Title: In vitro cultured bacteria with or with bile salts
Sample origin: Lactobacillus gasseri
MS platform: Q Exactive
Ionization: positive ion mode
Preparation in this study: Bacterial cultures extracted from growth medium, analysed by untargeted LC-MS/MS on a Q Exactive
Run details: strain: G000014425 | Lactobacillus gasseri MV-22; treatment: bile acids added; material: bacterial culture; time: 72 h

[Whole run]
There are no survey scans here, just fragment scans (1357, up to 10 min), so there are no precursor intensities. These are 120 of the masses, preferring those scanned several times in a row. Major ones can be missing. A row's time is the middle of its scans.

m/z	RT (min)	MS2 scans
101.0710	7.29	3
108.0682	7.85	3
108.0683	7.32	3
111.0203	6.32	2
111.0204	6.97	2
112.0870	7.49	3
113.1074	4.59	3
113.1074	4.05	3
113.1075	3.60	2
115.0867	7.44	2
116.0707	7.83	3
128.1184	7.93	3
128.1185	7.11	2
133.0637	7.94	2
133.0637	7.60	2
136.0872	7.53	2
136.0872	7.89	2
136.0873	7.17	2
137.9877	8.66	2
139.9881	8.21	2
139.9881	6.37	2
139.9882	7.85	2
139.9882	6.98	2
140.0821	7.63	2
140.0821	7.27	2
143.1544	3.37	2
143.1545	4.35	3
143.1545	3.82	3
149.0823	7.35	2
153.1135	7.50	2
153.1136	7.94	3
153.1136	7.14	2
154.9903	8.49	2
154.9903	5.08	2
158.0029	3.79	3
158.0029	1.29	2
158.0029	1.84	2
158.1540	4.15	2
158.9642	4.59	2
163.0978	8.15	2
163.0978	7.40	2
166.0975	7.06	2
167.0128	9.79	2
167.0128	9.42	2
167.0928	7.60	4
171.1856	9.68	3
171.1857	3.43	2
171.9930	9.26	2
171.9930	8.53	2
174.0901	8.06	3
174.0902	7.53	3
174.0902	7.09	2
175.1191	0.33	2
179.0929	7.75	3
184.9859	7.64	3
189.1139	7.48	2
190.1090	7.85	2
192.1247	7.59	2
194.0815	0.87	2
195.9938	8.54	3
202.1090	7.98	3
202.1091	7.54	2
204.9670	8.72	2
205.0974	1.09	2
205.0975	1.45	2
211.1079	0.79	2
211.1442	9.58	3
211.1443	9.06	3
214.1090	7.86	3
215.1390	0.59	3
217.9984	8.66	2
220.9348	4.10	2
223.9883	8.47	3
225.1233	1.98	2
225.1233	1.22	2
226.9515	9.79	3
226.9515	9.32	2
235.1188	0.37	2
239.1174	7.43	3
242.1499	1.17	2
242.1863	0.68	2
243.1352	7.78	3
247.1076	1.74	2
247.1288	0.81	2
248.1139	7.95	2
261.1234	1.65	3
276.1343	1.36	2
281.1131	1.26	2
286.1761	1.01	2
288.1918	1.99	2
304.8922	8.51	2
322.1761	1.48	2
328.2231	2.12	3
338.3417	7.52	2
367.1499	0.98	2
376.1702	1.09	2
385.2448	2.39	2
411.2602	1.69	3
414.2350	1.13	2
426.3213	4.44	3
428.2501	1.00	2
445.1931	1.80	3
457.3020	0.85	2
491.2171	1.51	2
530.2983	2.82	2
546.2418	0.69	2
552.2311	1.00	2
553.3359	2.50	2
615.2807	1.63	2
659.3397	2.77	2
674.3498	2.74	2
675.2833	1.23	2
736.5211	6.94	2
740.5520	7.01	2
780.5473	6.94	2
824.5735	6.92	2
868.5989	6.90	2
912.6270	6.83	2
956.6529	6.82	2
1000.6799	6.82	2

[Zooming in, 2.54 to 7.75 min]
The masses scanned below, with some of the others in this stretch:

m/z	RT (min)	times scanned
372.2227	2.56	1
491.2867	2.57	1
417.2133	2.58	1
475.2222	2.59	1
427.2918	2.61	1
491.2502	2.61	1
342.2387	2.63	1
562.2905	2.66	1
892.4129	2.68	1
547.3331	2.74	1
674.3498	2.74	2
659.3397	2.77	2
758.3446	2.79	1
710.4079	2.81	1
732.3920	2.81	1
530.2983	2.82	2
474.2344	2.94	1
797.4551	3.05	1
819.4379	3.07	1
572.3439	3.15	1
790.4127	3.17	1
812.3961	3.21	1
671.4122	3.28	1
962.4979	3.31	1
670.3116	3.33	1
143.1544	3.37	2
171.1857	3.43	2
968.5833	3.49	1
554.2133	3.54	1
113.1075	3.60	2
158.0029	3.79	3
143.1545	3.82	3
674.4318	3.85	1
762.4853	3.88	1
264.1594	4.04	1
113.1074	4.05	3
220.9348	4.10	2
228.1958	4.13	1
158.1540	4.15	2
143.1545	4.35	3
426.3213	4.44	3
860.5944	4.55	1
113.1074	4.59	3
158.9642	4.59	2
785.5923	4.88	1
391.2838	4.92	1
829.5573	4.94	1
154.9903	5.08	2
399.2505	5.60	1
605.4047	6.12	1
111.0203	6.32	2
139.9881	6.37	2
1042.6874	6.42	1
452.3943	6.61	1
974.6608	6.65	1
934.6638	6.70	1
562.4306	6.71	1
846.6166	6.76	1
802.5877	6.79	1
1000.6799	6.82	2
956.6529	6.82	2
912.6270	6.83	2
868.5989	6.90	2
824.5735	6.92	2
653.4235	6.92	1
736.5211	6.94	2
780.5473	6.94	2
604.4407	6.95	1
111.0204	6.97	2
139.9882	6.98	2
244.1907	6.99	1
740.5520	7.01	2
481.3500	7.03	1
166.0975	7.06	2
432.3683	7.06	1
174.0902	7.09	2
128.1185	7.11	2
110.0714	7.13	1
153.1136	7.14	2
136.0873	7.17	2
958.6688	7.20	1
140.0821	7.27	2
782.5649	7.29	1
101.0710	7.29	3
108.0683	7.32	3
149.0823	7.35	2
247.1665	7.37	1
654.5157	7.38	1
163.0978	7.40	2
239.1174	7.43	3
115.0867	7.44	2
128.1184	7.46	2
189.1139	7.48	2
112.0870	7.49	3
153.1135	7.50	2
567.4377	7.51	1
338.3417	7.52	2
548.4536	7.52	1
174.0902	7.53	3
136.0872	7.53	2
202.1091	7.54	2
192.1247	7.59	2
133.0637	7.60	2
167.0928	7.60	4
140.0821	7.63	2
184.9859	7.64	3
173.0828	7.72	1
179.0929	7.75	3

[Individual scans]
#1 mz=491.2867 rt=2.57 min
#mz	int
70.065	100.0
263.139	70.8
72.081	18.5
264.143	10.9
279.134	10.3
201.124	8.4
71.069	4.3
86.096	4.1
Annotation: C25H39N4O6+; most likely C25H38N4O6 as [M+H]+. No structure assigned. Estimated probability 0.99.
Fragment ions: m/z 70.065 C4H8N+ | m/z 72.081 C4H10N+ | m/z 86.096 C5H12N+ | m/z 201.124 C9H17N2O3+ | m/z 263.139 C14H19N2O3+ | m/z 279.134 C14H19N2O4+

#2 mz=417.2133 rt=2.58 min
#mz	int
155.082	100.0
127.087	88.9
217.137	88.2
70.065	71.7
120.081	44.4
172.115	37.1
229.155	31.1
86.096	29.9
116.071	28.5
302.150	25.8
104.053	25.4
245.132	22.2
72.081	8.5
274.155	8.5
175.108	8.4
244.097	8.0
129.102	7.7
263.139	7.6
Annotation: C21H29N4O5+; most likely C21H28N4O5 as [M+H]+. No structure assigned. Estimated probability 0.92.
Fragment ions: m/z 70.065 C4H8N+ | m/z 72.081 C4H10N+ | m/z 86.096 C5H12N+ | m/z 116.071 C5H10NO2+ | m/z 120.081 C8H10N+ | m/z 127.087 C6H11N2O+ | m/z 129.102 C6H13N2O+ | m/z 155.082 C7H11N2O2+ | m/z 175.108 C7H15N2O3+ | m/z 229.155 C11H21N2O3+ (C10H8N2O2 lost) | m/z 244.097 C14H14NO3+ (C7H15N3O2 lost) | m/z 245.132 C19H17+ | m/z 263.139 C14H19N2O3+ (C7H10N2O2 lost) | m/z 274.155 C15H20N3O2+ (C6H9NO3 lost) | m/z 302.150 C16H20N3O3+ (C5H9NO2 lost)
Structure candidates for C21H28N4O5 [M+H]+, most likely first: NCC(=O)N1CCCC1C(=O)NC(Cc1ccccc1)C(=O)N1CCCC1C(=O)O (in silico) (0.19) | other (0.81)

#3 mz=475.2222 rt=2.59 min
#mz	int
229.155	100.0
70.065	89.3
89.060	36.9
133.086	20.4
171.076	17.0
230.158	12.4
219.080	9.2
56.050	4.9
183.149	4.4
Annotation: The ion is C20H35N4O7S+. Estimated probability 1.00.
Fragment ions: m/z 56.050 C3H6N+ | m/z 70.065 C4H8N+ | m/z 89.060 C4H9O2+ | m/z 133.086 C6H13O3+ | m/z 171.076 C7H11N2O3+ | m/z 183.149 C10H19N2O+ | m/z 229.155 C11H21N2O3+

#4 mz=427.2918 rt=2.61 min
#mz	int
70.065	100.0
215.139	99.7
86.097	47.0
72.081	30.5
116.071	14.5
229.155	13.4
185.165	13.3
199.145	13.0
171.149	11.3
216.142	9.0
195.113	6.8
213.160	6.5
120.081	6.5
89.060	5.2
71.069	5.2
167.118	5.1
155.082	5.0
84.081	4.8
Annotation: C21H39N4O5+; most likely C21H38N4O5 as [M+H]+. No structure assigned. Estimated probability 0.97. Likely class: Polypeptides.
Fragment ions: m/z 70.065 C4H8N+ | m/z 72.081 C4H10N+ | m/z 84.081 C5H10N+ | m/z 86.097 C5H12N+ | m/z 116.071 C5H10NO2+ | m/z 120.081 C8H10N+ | m/z 155.082 C7H11N2O2+ | m/z 167.118 C9H15N2O+ | m/z 171.149 C9H19N2O+ | m/z 185.165 C10H21N2O+ | m/z 195.113 C10H15N2O2+ | m/z 199.145 C10H19N2O2+ | m/z 213.160 C11H21N2O2+ | m/z 215.139 C10H19N2O3+ | m/z 229.155 C11H21N2O3+ (C10H18N2O2 lost)

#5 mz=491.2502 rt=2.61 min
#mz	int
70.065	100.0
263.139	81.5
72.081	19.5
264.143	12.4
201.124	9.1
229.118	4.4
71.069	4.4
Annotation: The ion is C24H35N4O7+. Estimated probability 1.00. Likely class: Carboxylic acids and derivatives.
Fragment ions: m/z 70.065 C4H8N+ | m/z 72.081 C4H10N+ | m/z 201.124 C9H17N2O3+ | m/z 229.118 C10H17N2O4+ | m/z 263.139 C14H19N2O3+

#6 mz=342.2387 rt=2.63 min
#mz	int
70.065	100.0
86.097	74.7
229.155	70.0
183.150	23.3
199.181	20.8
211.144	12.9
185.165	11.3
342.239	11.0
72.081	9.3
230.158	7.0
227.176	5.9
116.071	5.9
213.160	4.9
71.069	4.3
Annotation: Putatively diprotin A (C17H31N3O4, [M+H]+): CCC(C)C(N)C(=O)N1CCCC1C(=O)NC(C(=O)O)C(C)CC Isomers are not excluded. Compound class: Organic acids and derivatives > Carboxylic acids and derivatives.
Fragment ions: m/z 70.065 C4H8N+ | m/z 72.081 C4H10N+ | m/z 86.097 C5H12N+ | m/z 116.071 C5H10NO2+ | m/z 183.150 C10H19N2O+ (C7H13NO3 lost) | m/z 211.144 C11H19N2O2+ (C6H13NO2 lost) | m/z 229.155 C11H21N2O3+ (C6H11NO lost) | m/z 342.239 precursor

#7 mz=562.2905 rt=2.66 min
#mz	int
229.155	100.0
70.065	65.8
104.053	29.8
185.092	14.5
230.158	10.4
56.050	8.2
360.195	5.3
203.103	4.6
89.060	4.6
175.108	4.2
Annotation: C24H44N5O8S+; most likely C24H43N5O8S as [M+H]+. No structure assigned. Estimated probability 0.96.
Fragment ions: m/z 56.050 C3H6N+ | m/z 70.065 C4H8N+ | m/z 89.060 C4H9O2+ | m/z 104.053 C4H10NS+ | m/z 175.108 C7H15N2O3+ | m/z 185.092 C8H13N2O3+ | m/z 203.103 C8H15N2O4+ | m/z 229.155 C11H21N2O3+ | m/z 360.195 C16H30N3O4S+
Structure candidates for C24H43N5O8S [M+H]+, most likely first: CSCCC(NC(=O)C(NC(=O)C(N)C(C)O)C(C)O)C(=O)N1CCCC1C(=O)NC(CC(C)C)C(=O)O (in silico) (0.07) | CCC(C)C(NC(=O)C1CCCN1C(=O)C(CCSC)NC(=O)C(NC(=O)C(N)C(C)O)C(C)O)C(=O)O (in silico) (0.05) | other (0.88)

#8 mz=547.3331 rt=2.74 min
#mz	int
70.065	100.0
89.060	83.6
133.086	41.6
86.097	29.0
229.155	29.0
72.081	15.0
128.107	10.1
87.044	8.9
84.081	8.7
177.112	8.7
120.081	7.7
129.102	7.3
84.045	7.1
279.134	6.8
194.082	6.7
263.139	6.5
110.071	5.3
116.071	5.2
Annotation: Small ions: 133.086 C6H13O3+, 129.102 C6H13N2O+, 128.107 C7H14NO+, 120.081 C8H10N+, 116.071 C5H10NO2+, 110.071 C5H8N3+, 89.060 C4H9O2+, 87.044 C4H7O2+, 86.097 C5H12N+, 84.081 C5H10N+, 84.045 C4H6NO+, 72.081 C4H10N+, 70.065 C4H8N+.

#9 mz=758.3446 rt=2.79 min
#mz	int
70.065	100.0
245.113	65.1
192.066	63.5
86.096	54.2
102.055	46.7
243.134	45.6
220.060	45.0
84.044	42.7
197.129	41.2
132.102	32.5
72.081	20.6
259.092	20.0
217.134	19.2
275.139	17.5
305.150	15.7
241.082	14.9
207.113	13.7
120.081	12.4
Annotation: Small ions: 132.102 C6H14NO2+, 120.081 C8H10N+, 102.055 C4H8NO2+, 86.096 C5H12N+, 84.044 C4H6NO+, 72.081 C4H10N+, 70.065 C4H8N+.

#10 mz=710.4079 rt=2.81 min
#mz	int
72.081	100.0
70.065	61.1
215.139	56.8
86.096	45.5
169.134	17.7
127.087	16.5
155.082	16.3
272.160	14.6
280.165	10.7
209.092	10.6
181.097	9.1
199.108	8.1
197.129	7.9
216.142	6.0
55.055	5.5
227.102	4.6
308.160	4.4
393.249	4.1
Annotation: Likely CC(C)CC(NC(=O)C(NC(=O)C1CCCN1C(=O)C(N)CCC(=O)O)C(C)C)C(=O)NCC(=O)N1CCCC1C(=O)NC(C(=O)O)C(C)C or a close isomer (C33H55N7O10, [M+H]+). Estimated probability 0.74.
Fragment ions: m/z 55.055 C4H7+ | m/z 70.065 C4H8N+ | m/z 72.081 C4H10N+ | m/z 86.096 C5H12N+ | m/z 127.087 C6H11N2O+ | m/z 155.082 C7H11N2O2+ | m/z 169.134 C9H17N2O+ | m/z 181.097 C9H13N2O2+ | m/z 197.129 C10H17N2O2+ | m/z 199.108 C9H15N2O3+ | m/z 209.092 C10H13N2O3+ | m/z 215.139 C10H19N2O3+ | m/z 227.102 C10H15N2O4+ | m/z 272.160 C12H22N3O4+ | m/z 280.165 C14H22N3O3+ | m/z 308.160 C15H22N3O4+

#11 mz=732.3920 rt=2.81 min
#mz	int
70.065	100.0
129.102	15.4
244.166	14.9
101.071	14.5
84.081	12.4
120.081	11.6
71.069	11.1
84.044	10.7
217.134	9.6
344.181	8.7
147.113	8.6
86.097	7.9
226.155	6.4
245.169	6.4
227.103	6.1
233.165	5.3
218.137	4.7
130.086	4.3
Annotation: Appears at about the same time as scan 10, and together they fit one molecule, C33H55N7O10, as [M+H]+ there and [M+Na]+ here. [M+Na]+ of C33H55N7O10; a weak lead is CC(C)CC(NC(=O)C(NC(=O)C1CCCN1C(=O)C(N)CCC(=O)O)C(C)C)C(=O)NCC(=O)N1CCCC1C(=O)NC(C(=O)O)C(C)C or something close to it. This ion alone may not settle the call. Estimated probability 0.66.
Fragment ions: m/z 70.065 C4H8N+ | m/z 84.044 C4H6NO+ | m/z 84.081 C5H10N+ | m/z 86.097 C5H12N+ | m/z 101.071 C4H9N2O+ | m/z 120.081 C8H10N+ | m/z 129.102 C6H13N2O+ | m/z 130.086 C6H12NO2+ | m/z 147.113 C6H15N2O2+ | m/z 217.134 C13H17N2O+ | m/z 226.155 C11H20N3O2+ | m/z 233.165 C14H21N2O+ | m/z 244.166 C11H22N3O3+

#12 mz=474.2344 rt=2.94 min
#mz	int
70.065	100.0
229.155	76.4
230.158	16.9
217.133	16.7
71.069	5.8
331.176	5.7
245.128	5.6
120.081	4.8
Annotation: Tentative composition C23H32N5O6+. This ion alone may not settle the call. Estimated probability 0.70.
Fragment ions: m/z 70.065 C4H8N+ | m/z 120.081 C8H10N+ | m/z 217.133 C13H17N2O+ | m/z 229.155 C11H21N2O3+ | m/z 245.128 C14H17N2O2+ | m/z 331.176 C17H23N4O3+ (C6H9NO3 lost)

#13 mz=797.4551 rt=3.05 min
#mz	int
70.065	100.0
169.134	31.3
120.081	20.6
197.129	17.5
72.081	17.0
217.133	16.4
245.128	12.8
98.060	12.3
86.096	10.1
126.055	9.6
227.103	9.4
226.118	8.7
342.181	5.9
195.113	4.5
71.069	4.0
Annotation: Tentative composition C40H61N8O9+. Estimated probability 0.81.
Fragment ions: m/z 70.065 C4H8N+ | m/z 72.081 C4H10N+ | m/z 86.096 C5H12N+ | m/z 98.060 C5H8NO+ | m/z 120.081 C8H10N+ | m/z 126.055 C6H8NO2+ | m/z 169.134 C9H17N2O+ | m/z 195.113 C10H15N2O2+ | m/z 197.129 C10H17N2O2+ | m/z 217.133 C13H17N2O+ | m/z 226.118 C10H16N3O3+ | m/z 227.103 C10H15N2O4+ | m/z 245.128 C14H17N2O2+ | m/z 342.181 C19H24N3O3+

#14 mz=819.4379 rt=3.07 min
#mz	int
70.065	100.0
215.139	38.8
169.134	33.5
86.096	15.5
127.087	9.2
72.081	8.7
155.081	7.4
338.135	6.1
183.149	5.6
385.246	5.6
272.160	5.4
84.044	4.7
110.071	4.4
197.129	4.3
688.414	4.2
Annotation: C40H60N8NaO9+; most likely C40H60N8O9 as [M+Na]+. No structure assigned. This ion alone may not settle the call. Estimated probability 0.76.
Fragment ions: m/z 70.065 C4H8N+ | m/z 72.081 C4H10N+ | m/z 84.044 C4H6NO+ | m/z 86.096 C5H12N+ | m/z 110.071 C5H8N3+ | m/z 127.087 C6H11N2O+ | m/z 155.081 C7H11N2O2+ | m/z 169.134 C9H17N2O+ | m/z 183.149 C10H19N2O+ | m/z 197.129 C10H17N2O2+ | m/z 215.139 C10H19N2O3+

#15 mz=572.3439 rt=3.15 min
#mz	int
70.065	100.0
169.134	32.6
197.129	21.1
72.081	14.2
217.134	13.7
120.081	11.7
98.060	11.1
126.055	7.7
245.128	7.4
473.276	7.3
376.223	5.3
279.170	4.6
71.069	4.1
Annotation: [M+H]+ of C30H45N5O6; a weak lead is CC(C)CC(NC(=O)C(Cc1ccccc1)NC(=O)C1CCCN1C(=O)C1CCCN1C(=O)C(N)C(C)C)C(=O)O or something close to it. Estimated probability 0.61. Likely class: Polypeptides.
Fragment ions: m/z 70.065 C4H8N+ | m/z 72.081 C4H10N+ | m/z 98.060 C5H8NO+ | m/z 120.081 C8H10N+ | m/z 126.055 C6H8NO2+ | m/z 169.134 C9H17N2O+ | m/z 197.129 C10H17N2O2+ | m/z 217.134 C13H17N2O+ | m/z 245.128 C14H17N2O2+ | m/z 279.170 C15H23N2O3+ | m/z 376.223 C20H30N3O4+ (C10H16N2O2 lost) | m/z 473.276 C25H37N4O5+ (C5H9NO lost)

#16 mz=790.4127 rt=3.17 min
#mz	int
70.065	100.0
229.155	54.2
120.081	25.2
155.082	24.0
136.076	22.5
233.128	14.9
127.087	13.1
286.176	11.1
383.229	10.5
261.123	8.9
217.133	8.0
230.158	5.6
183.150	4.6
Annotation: [M+H]+ of C41H55N7O9; a weak lead is CCC(C)C(NC(=O)C1CCCN1C(=O)CNC(=O)C1CCCN1C(=O)C(Cc1ccccc1)NC(=O)C1CCCN1C(=O)C(N)Cc1ccc(O)cc1)C(=O)O or something close to it. Estimated probability 0.70.
Fragment ions: m/z 70.065 C4H8N+ | m/z 120.081 C8H10N+ | m/z 127.087 C6H11N2O+ | m/z 136.076 C8H10NO+ | m/z 155.082 C7H11N2O2+ | m/z 183.150 C10H19N2O+ | m/z 217.133 C13H17N2O+ | m/z 229.155 C11H21N2O3+ | m/z 233.128 C13H17N2O2+ | m/z 261.123 C14H17N2O3+ | m/z 286.176 C13H24N3O4+

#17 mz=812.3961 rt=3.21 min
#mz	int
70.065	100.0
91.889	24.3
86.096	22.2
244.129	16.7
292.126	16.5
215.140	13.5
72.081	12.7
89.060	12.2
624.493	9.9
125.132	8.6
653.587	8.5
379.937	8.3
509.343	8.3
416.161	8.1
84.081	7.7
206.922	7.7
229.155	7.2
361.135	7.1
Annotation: Elutes with scan 16, and the two masses fit one molecule, C41H55N7O9, as [M+H]+ there and [M+Na]+ here. [M+Na]+ of C41H55N7O9; a weak lead is CCC(C)C(NC(=O)C1CCCN1C(=O)CNC(=O)C1CCCN1C(=O)C(Cc1ccccc1)NC(=O)C1CCCN1C(=O)C(N)Cc1ccc(O)cc1)C(=O)O or something close to it. This ion alone may not settle the call. Estimated probability 0.63.
Fragment ions: m/z 70.065 C4H8N+ | m/z 72.081 C4H10N+ | m/z 84.081 C5H10N+ | m/z 86.096 C5H12N+ | m/z 215.140 C10H19N2O3+ | m/z 229.155 C11H21N2O3+

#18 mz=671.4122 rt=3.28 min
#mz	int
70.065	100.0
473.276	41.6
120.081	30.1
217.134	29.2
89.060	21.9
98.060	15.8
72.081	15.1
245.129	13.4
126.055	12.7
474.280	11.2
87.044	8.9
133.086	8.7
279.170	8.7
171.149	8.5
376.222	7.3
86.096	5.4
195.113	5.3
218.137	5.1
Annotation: [M+H]+ of C35H54N6O7; a weak lead is CC(C)CC(NC(=O)C(Cc1ccccc1)NC(=O)C1CCCN1C(=O)C1CCCN1C(=O)C(NC(=O)C(N)C(C)C)C(C)C)C(=O)O or something close to it. Estimated probability 0.58. Likely class: Polypeptides.
Fragment ions: m/z 70.065 C4H8N+ | m/z 72.081 C4H10N+ | m/z 86.096 C5H12N+ | m/z 87.044 C4H7O2+ | m/z 98.060 C5H8NO+ | m/z 120.081 C8H10N+ | m/z 126.055 C6H8NO2+ | m/z 171.149 C9H19N2O+ | m/z 195.113 C10H15N2O2+ | m/z 217.134 C13H17N2O+ | m/z 245.129 C14H17N2O2+ | m/z 279.170 C15H23N2O3+ | m/z 473.276 C25H37N4O5+ (C10H18N2O2 lost)

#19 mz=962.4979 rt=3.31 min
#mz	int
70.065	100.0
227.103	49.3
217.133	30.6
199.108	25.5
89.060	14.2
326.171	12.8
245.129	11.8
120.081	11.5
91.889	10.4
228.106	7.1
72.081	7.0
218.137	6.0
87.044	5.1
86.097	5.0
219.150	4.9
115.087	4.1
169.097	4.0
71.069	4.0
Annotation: C48H68N9O12+; most likely C48H67N9O12 as [M+H]+. No structure assigned. Estimated probability 0.88.
Fragment ions: m/z 70.065 C4H8N+ | m/z 72.081 C4H10N+ | m/z 86.097 C5H12N+ | m/z 87.044 C4H7O2+ | m/z 115.087 C5H11N2O+ | m/z 120.081 C8H10N+ | m/z 169.097 C8H13N2O2+ | m/z 199.108 C9H15N2O3+ | m/z 217.133 C13H17N2O+ | m/z 219.150 C13H19N2O+ | m/z 227.103 C10H15N2O4+ | m/z 245.129 C14H17N2O2+ | m/z 326.171 C15H24N3O5+
Structure candidates for C48H67N9O12 [M+H]+, most likely first: CC(NC(=O)C(N)C(C)C)C(=O)N1CCCC1C(=O)NC(Cc1ccccc1)C(=O)N1CCCC1C(=O)NC(CCC(=O)O)C(=O)NC(C(=O)NC(Cc1ccccc1)C(=O)NCC(=O)O)C(C)C (in silico) (0.10) | other (0.90)

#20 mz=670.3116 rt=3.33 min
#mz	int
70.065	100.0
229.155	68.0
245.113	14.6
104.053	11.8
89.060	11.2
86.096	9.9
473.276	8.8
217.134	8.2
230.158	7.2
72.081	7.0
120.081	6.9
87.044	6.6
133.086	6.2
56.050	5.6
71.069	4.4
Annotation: Small ions: 133.086 C6H13O3+, 120.081 C8H10N+, 89.060 C4H9O2+, 87.044 C4H7O2+, 86.096 C5H12N+, 72.081 C4H10N+, 70.065 C4H8N+, 56.050 C3H6N+.

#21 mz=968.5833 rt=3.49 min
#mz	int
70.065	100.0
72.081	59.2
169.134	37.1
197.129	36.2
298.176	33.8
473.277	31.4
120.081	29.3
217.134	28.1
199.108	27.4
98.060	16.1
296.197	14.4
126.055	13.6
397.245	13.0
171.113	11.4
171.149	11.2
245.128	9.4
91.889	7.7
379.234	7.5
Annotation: C49H78N9O11+; most likely C49H77N9O11 as [M+H]+. No structure assigned. Estimated probability 0.86. Likely class: Polypeptides.
Fragment ions: m/z 70.065 C4H8N+ | m/z 72.081 C4H10N+ | m/z 98.060 C5H8NO+ | m/z 120.081 C8H10N+ | m/z 126.055 C6H8NO2+ | m/z 169.134 C9H17N2O+ | m/z 171.113 C8H15N2O2+ | m/z 171.149 C9H19N2O+ | m/z 197.129 C10H17N2O2+ | m/z 199.108 C9H15N2O3+ | m/z 217.134 C13H17N2O+ | m/z 245.128 C14H17N2O2+ | m/z 296.197 C15H26N3O3+ | m/z 298.176 C14H24N3O4+
Structure candidates for C49H77N9O11 [M+H]+, most likely first: CC(C)CC(NC(=O)C(Cc1ccccc1)NC(=O)C1CCCN1C(=O)C1CCCN1C(=O)C(NC(=O)C(NC(=O)C(NC(=O)C1CCCN1C(=O)C(N)C(C)O)C(C)C)C(C)C)C(C)C)C(=O)O (0.14) | other (0.86)

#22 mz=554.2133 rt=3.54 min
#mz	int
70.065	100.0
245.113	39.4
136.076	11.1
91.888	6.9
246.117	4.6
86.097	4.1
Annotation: Small ions: 136.076 C8H10NO+, 70.065 C4H8N+.

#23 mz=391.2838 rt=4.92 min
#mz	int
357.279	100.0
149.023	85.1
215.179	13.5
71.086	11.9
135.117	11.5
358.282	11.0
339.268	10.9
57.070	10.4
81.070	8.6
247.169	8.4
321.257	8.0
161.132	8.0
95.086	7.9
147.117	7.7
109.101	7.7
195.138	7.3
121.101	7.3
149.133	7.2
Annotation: The ion is C24H39O4+. Possibly formed in the source. Estimated probability 1.00.
Fragment ions: m/z 57.070 C4H9+ | m/z 71.086 C5H11+ | m/z 81.070 C6H9+ | m/z 95.086 C7H11+ | m/z 109.101 C8H13+ | m/z 121.101 C9H13+ | m/z 135.117 C10H15+ | m/z 147.117 C11H15+ | m/z 149.023 C8H5O3+ | m/z 149.133 C11H17+ | m/z 161.132 C12H17+ | m/z 195.138 C12H19O2+ (C12H20O2 lost) | m/z 215.179 C16H23+ (C8H16O4 lost) | m/z 247.169 C16H23O2+ (C8H16O2 lost)

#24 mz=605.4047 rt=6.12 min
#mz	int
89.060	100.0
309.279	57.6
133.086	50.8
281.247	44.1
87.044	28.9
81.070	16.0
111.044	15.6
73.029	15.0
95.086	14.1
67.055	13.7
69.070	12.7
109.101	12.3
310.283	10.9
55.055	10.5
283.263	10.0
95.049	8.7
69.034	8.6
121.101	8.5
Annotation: Formula candidates: C35H57O8+ 0.87. Top candidate: [M+H]+ of C35H56O8. Assuming C35H57O8+: assigned product ions: 309.279 C20H37O2+, 283.263 C18H35O2+, 281.247 C18H33O2+, 121.101 C9H13+, 111.044 C6H7O2+, 109.101 C8H13+, 95.086 C7H11+, 95.049 C6H7O+, 87.044 C4H7O2+, 81.070 C6H9+, 73.029 C3H5O2+, 69.070 C5H9+, 69.034 C4H5O+, 67.055 C5H7+, 55.055 C4H7+.

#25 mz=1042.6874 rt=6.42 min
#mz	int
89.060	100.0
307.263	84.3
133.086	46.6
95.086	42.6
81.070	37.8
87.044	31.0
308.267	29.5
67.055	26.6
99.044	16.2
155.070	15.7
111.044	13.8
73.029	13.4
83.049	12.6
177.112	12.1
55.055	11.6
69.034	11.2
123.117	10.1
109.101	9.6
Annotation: Small ions: 155.070 C8H11O3+, 133.086 C6H13O3+, 123.117 C9H15+, 111.044 C6H7O2+, 109.101 C8H13+, 99.044 C5H7O2+, 95.086 C7H11+, 89.060 C4H9O2+, 87.044 C4H7O2+, 83.049 C5H7O+, 81.070 C6H9+, 73.029 C3H5O2+, 69.034 C4H5O+, 67.055 C5H7+, 55.055 C4H7+.

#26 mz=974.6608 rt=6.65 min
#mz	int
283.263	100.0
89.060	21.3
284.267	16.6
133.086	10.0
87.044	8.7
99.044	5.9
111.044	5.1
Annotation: Small ions: 133.086 C6H13O3+, 111.044 C6H7O2+, 99.044 C5H7O2+, 89.060 C4H9O2+, 87.044 C4H7O2+.

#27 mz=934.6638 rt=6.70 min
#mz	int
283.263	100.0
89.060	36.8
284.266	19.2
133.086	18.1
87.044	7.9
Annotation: Likely CCCCCCCCCCCCCCCC(=O)OCCOCCOCCOCCOCCOCCOCCOCCOCCOCCOCCOCCOCCOCCOCCO or a close isomer (C46H92O17, [M+NH4]+). Estimated probability 0.71. Likely class: Fatty Acyls.
Fragment ions: m/z 87.044 C4H7O2+ | m/z 89.060 C4H9O2+ | m/z 133.086 C6H13O3+ | m/z 283.263 C18H35O2+

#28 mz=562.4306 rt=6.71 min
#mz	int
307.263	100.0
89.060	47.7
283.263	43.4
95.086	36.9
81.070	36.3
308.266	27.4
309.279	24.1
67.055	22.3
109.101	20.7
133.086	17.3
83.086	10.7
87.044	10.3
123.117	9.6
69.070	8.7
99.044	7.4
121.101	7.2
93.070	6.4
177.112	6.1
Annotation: Likely CCCCCC=CCC=CCCCCCCCC(=O)OCCOCCOCCOCCOCCOCCO or a close isomer (C30H56O8, [M+NH4]+). Estimated probability 0.74. Likely class: Fatty Acyls.
Fragment ions: m/z 67.055 C5H7+ | m/z 69.070 C5H9+ | m/z 81.070 C6H9+ | m/z 83.086 C6H11+ | m/z 87.044 C4H7O2+ | m/z 93.070 C7H9+ | m/z 95.086 C7H11+ | m/z 99.044 C5H7O2+ | m/z 109.101 C8H13+ | m/z 121.101 C9H13+ | m/z 123.117 C9H15+ | m/z 283.263 C18H35O2+ | m/z 307.263 C20H35O2+ | m/z 309.279 C20H37O2+

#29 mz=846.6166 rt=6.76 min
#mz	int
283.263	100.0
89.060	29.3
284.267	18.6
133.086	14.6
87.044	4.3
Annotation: Likely CCCCCCCCCCCCCCCC(=O)OCCOCCOCCOCCOCCOCCOCCOCCOCCOCCOCCOCCOCCO or a close isomer (C42H84O15, [M+NH4]+). Estimated probability 0.74. Likely class: Fatty Acyls.
Fragment ions: m/z 87.044 C4H7O2+ | m/z 89.060 C4H9O2+ | m/z 133.086 C6H13O3+ | m/z 283.263 C18H35O2+

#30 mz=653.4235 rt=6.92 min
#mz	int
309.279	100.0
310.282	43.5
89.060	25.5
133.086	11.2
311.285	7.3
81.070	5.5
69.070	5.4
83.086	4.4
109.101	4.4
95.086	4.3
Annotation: Small ions: 133.086 C6H13O3+, 89.060 C4H9O2+, 81.070 C6H9+, 69.070 C5H9+.

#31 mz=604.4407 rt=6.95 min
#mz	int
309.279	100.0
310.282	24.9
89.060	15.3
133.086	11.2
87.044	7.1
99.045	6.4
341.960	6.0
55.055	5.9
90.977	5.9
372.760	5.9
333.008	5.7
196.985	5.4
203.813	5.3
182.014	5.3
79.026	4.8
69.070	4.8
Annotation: Tentative composition C30H63NNaO9+. This ion alone may not settle the call. Estimated probability 0.83.
Fragment ions: m/z 55.055 C4H7+ | m/z 69.070 C5H9+ | m/z 87.044 C4H7O2+ | m/z 89.060 C4H9O2+ | m/z 99.045 C5H7O2+ | m/z 133.086 C6H13O3+ | m/z 309.279 C20H37O2+

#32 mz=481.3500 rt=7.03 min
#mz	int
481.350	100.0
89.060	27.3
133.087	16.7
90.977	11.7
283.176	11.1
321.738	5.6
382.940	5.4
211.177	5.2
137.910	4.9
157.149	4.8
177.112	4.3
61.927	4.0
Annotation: The ion is C26H50NaO6+. This ion alone may not settle the call.

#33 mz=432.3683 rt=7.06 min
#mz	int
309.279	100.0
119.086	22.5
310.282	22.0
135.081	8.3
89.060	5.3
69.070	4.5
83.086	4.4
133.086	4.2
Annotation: C24H50NO5+; most likely C24H46O5 as [M+NH4]+. No structure assigned. Much of the strong signal is not assigned to this ion.

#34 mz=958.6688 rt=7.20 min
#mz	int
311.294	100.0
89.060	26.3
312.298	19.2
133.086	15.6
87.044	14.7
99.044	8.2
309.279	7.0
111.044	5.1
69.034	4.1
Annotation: Small ions: 133.086 C6H13O3+, 111.044 C6H7O2+, 99.044 C5H7O2+, 89.060 C4H9O2+, 87.044 C4H7O2+.

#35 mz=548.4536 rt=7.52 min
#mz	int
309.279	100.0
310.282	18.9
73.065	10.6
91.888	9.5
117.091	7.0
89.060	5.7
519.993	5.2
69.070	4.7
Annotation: Small ions: 117.091 C6H13O2+, 89.060 C4H9O2+, 73.065 C4H9O+.

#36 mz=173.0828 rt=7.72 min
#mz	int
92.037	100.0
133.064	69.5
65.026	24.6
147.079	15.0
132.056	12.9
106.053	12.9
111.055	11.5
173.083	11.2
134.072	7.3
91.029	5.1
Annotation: Tentative composition C9H9N4+. Possibly formed in the source. Estimated probability 0.89.
Fragment ions: m/z 65.026 C4H3N+• | m/z 91.029 C5H3N2+ (C4H6N2 lost) | m/z 92.037 C5H4N2+• | m/z 106.053 C6H6N2+• | m/z 132.056 C7H6N3+ (C2H3N lost) | m/z 133.064 C7H7N3+• | m/z 134.072 C7H8N3+ (C2HN lost) | m/z 147.079 C8H9N3+• | m/z 173.083 precursor

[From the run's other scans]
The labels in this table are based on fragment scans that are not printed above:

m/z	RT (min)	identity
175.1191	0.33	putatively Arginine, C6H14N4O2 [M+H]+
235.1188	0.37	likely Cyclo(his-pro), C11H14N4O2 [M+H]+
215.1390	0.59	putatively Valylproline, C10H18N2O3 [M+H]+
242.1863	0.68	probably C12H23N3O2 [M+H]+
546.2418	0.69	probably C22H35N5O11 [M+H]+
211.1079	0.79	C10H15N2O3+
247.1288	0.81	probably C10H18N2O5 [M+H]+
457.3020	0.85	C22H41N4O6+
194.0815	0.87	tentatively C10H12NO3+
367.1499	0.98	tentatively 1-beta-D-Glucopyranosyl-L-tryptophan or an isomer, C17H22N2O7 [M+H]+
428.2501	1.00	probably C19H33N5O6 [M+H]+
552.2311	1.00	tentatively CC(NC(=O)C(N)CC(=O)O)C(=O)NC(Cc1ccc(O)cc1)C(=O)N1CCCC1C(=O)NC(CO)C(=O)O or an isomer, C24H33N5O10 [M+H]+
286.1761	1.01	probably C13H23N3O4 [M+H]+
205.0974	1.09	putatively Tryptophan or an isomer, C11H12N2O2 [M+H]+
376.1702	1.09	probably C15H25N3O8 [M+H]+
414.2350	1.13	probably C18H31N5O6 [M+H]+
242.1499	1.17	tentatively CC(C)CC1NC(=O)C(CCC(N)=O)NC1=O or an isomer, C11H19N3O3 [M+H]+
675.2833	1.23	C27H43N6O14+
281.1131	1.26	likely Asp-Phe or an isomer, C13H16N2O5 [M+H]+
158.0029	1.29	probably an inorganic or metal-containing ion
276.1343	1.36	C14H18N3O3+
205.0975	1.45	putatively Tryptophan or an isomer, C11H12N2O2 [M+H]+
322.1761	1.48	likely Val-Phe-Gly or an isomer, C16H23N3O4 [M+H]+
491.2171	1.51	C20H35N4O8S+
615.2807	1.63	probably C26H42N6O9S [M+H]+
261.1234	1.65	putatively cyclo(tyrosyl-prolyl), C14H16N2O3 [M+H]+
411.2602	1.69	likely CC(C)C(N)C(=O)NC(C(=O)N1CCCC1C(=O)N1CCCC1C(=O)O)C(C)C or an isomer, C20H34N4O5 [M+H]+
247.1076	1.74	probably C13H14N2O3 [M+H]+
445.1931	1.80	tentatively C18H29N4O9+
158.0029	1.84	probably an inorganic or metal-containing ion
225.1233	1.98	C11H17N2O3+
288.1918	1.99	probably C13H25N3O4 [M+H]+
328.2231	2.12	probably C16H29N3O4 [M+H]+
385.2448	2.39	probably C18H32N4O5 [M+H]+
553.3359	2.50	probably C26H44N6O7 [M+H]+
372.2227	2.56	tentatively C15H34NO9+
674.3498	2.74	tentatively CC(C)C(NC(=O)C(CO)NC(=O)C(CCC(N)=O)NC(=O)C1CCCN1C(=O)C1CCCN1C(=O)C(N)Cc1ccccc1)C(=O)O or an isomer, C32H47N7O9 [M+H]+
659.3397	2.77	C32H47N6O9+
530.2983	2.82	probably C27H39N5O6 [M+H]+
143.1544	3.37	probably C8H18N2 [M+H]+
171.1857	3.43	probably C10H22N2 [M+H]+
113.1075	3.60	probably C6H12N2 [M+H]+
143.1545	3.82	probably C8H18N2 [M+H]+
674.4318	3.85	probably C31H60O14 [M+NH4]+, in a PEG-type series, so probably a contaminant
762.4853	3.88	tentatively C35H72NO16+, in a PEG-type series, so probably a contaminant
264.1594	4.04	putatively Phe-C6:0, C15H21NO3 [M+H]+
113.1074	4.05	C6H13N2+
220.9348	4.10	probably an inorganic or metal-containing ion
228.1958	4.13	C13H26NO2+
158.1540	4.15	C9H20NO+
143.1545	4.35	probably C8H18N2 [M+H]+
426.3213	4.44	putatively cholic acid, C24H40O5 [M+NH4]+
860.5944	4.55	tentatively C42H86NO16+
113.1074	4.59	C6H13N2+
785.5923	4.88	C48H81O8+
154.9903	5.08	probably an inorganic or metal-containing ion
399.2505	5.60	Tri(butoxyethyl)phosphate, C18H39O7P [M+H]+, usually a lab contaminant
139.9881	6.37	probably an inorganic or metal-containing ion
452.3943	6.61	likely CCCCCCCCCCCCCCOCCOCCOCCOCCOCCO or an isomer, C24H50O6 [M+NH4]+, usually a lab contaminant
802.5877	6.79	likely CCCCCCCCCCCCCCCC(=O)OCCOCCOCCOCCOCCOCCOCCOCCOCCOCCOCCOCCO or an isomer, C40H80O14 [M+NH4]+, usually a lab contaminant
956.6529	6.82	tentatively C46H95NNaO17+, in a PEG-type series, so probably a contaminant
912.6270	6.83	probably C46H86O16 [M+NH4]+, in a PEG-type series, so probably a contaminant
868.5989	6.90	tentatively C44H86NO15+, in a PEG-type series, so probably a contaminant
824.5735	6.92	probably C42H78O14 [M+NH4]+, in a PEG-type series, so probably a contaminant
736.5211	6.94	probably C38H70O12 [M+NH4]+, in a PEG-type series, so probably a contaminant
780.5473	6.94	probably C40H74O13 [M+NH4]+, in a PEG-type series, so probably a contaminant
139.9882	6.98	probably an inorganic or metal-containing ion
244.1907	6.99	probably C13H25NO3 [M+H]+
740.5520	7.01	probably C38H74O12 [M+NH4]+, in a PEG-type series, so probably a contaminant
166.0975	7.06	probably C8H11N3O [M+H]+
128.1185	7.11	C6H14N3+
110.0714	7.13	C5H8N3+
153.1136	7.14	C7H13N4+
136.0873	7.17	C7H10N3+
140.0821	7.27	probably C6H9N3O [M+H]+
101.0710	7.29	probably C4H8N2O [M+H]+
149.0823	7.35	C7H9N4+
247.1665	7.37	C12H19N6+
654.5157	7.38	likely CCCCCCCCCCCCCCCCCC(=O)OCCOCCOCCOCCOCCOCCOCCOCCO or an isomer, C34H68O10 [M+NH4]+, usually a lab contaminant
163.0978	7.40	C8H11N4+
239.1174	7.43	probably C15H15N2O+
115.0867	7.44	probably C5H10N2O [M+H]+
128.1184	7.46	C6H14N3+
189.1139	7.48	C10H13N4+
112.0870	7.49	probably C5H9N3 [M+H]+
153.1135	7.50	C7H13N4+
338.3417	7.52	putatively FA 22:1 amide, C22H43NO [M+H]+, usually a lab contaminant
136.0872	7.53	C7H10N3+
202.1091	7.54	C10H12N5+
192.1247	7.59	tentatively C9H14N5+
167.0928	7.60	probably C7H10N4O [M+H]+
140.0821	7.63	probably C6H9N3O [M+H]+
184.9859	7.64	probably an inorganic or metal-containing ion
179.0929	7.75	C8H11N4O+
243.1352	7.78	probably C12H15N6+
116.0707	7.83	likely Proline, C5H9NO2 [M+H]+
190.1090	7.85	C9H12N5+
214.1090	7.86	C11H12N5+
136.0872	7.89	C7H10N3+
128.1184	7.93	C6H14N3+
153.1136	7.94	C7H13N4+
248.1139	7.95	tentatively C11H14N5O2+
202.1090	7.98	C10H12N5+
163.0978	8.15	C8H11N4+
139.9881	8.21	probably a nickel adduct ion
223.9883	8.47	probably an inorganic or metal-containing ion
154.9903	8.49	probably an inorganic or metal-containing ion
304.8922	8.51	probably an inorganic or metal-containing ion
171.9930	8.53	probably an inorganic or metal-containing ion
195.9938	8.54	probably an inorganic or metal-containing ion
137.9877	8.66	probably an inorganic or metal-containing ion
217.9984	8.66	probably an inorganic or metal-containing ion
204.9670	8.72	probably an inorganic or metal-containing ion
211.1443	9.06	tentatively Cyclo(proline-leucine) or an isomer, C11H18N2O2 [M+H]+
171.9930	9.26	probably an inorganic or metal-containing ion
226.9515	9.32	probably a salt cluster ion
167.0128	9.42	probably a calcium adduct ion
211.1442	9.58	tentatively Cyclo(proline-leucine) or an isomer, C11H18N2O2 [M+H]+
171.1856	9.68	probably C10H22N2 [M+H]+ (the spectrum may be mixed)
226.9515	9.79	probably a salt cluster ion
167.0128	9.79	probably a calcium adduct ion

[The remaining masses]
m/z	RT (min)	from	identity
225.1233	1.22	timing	probably [M+H-NH3]+ of the molecule that gives 242.1499 (tentatively CC(C)CC1NC(=O)C(CCC(N)=O)NC1=O or an isomer)
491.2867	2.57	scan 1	probably C25H38N4O6 [M+H]+
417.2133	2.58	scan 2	probably C21H28N4O5 [M+H]+
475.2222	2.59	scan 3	C20H35N4O7S+
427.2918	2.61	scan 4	probably C21H38N4O5 [M+H]+
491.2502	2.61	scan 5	C24H35N4O7+
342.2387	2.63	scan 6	putatively diprotin A or an isomer, C17H31N3O4 [M+H]+
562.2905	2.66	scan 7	probably C24H43N5O8S [M+H]+
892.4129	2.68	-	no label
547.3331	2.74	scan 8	no label
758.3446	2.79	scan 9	no label
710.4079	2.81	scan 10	likely CC(C)CC(NC(=O)C(NC(=O)C1CCCN1C(=O)C(N)CCC(=O)O)C(C)C)C(=O)NCC(=O)N1CCCC1C(=O)NC(C(=O)O)C(C)C or an isomer, C33H55N7O10 [M+H]+
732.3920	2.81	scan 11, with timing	probably [M+Na]+ of the molecule that gives 710.4079 (C33H55N7O10)
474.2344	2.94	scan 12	tentatively C23H32N5O6+
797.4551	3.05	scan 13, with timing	probably [M+H]+ of the molecule that gives 819.4379 (C40H60N8O9)
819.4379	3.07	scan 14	probably C40H60N8O9 [M+Na]+
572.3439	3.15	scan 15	tentatively CC(C)CC(NC(=O)C(Cc1ccccc1)NC(=O)C1CCCN1C(=O)C1CCCN1C(=O)C(N)C(C)C)C(=O)O or an isomer, C30H45N5O6 [M+H]+
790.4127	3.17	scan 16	tentatively CCC(C)C(NC(=O)C1CCCN1C(=O)CNC(=O)C1CCCN1C(=O)C(Cc1ccccc1)NC(=O)C1CCCN1C(=O)C(N)Cc1ccc(O)cc1)C(=O)O or an isomer, C41H55N7O9 [M+H]+
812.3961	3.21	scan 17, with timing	probably [M+Na]+ of the molecule that gives 790.4127 (C41H55N7O9)
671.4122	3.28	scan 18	tentatively CC(C)CC(NC(=O)C(Cc1ccccc1)NC(=O)C1CCCN1C(=O)C1CCCN1C(=O)C(NC(=O)C(N)C(C)C)C(C)C)C(=O)O or an isomer, C35H54N6O7 [M+H]+
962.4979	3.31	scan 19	probably C48H67N9O12 [M+H]+
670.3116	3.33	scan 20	no label
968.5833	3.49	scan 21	probably C49H77N9O11 [M+H]+
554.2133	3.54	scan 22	no label
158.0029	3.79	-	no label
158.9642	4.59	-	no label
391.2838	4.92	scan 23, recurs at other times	C24H39O4+ (perhaps background, or a peak's tail)
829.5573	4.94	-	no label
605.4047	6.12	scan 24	no label
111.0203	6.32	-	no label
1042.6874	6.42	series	likely an ethoxylated polymer, one of a series 44.026 Da apart in neutral mass
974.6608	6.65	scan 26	no label
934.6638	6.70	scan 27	likely CCCCCCCCCCCCCCCC(=O)OCCOCCOCCOCCOCCOCCOCCOCCOCCOCCOCCOCCOCCOCCOCCO or an isomer, C46H92O17 [M+NH4]+, usually a lab contaminant
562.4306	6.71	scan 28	likely CCCCCC=CCC=CCCCCCCCC(=O)OCCOCCOCCOCCOCCOCCO or an isomer, C30H56O8 [M+NH4]+, usually a lab contaminant
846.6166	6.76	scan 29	likely CCCCCCCCCCCCCCCC(=O)OCCOCCOCCOCCOCCOCCOCCOCCOCCOCCOCCOCCOCCO or an isomer, C42H84O15 [M+NH4]+, usually a lab contaminant
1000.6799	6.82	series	likely an ethoxylated polymer, one of a series 44.026 Da apart in neutral mass
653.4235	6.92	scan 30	no label
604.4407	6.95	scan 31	tentatively C30H63NNaO9+
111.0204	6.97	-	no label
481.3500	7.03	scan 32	probably C26H50NaO6+
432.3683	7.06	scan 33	probably C24H46O5 [M+NH4]+ (the spectrum may be mixed)
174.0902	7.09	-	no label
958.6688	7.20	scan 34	no label
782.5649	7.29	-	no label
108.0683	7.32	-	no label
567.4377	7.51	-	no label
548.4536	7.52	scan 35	no label
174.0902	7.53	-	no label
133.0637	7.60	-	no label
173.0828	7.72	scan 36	tentatively C9H9N4+
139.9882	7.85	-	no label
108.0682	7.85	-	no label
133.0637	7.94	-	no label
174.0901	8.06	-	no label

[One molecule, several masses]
- At 1.17 min, 2 masses probably come from one molecule, tentatively CC(C)CC1NC(=O)C(CCC(N)=O)NC1=O or an isomer (C11H19N3O3): 242.1499 [M+H]+ and 225.1233 [M+H-NH3]+.
- At 2.81 min, 2 masses probably come from one molecule, likely CC(C)CC(NC(=O)C(NC(=O)C1CCCN1C(=O)C(N)CCC(=O)O)C(C)C)C(=O)NCC(=O)N1CCCC1C(=O)NC(C(=O)O)C(C)C or an isomer (C33H55N7O10): 710.4079 [M+H]+ and 732.3920 [M+Na]+.
- At 3.07 min, 2 masses probably come from one molecule, C40H60N8O9: 819.4379 [M+Na]+ and 797.4551 [M+H]+.
- At 3.17 min, 2 masses probably come from one molecule, tentatively CCC(C)C(NC(=O)C1CCCN1C(=O)CNC(=O)C1CCCN1C(=O)C(Cc1ccccc1)NC(=O)C1CCCN1C(=O)C(N)Cc1ccc(O)cc1)C(=O)O or an isomer (C41H55N7O9): 790.4127 [M+H]+ and 812.3961 [M+Na]+.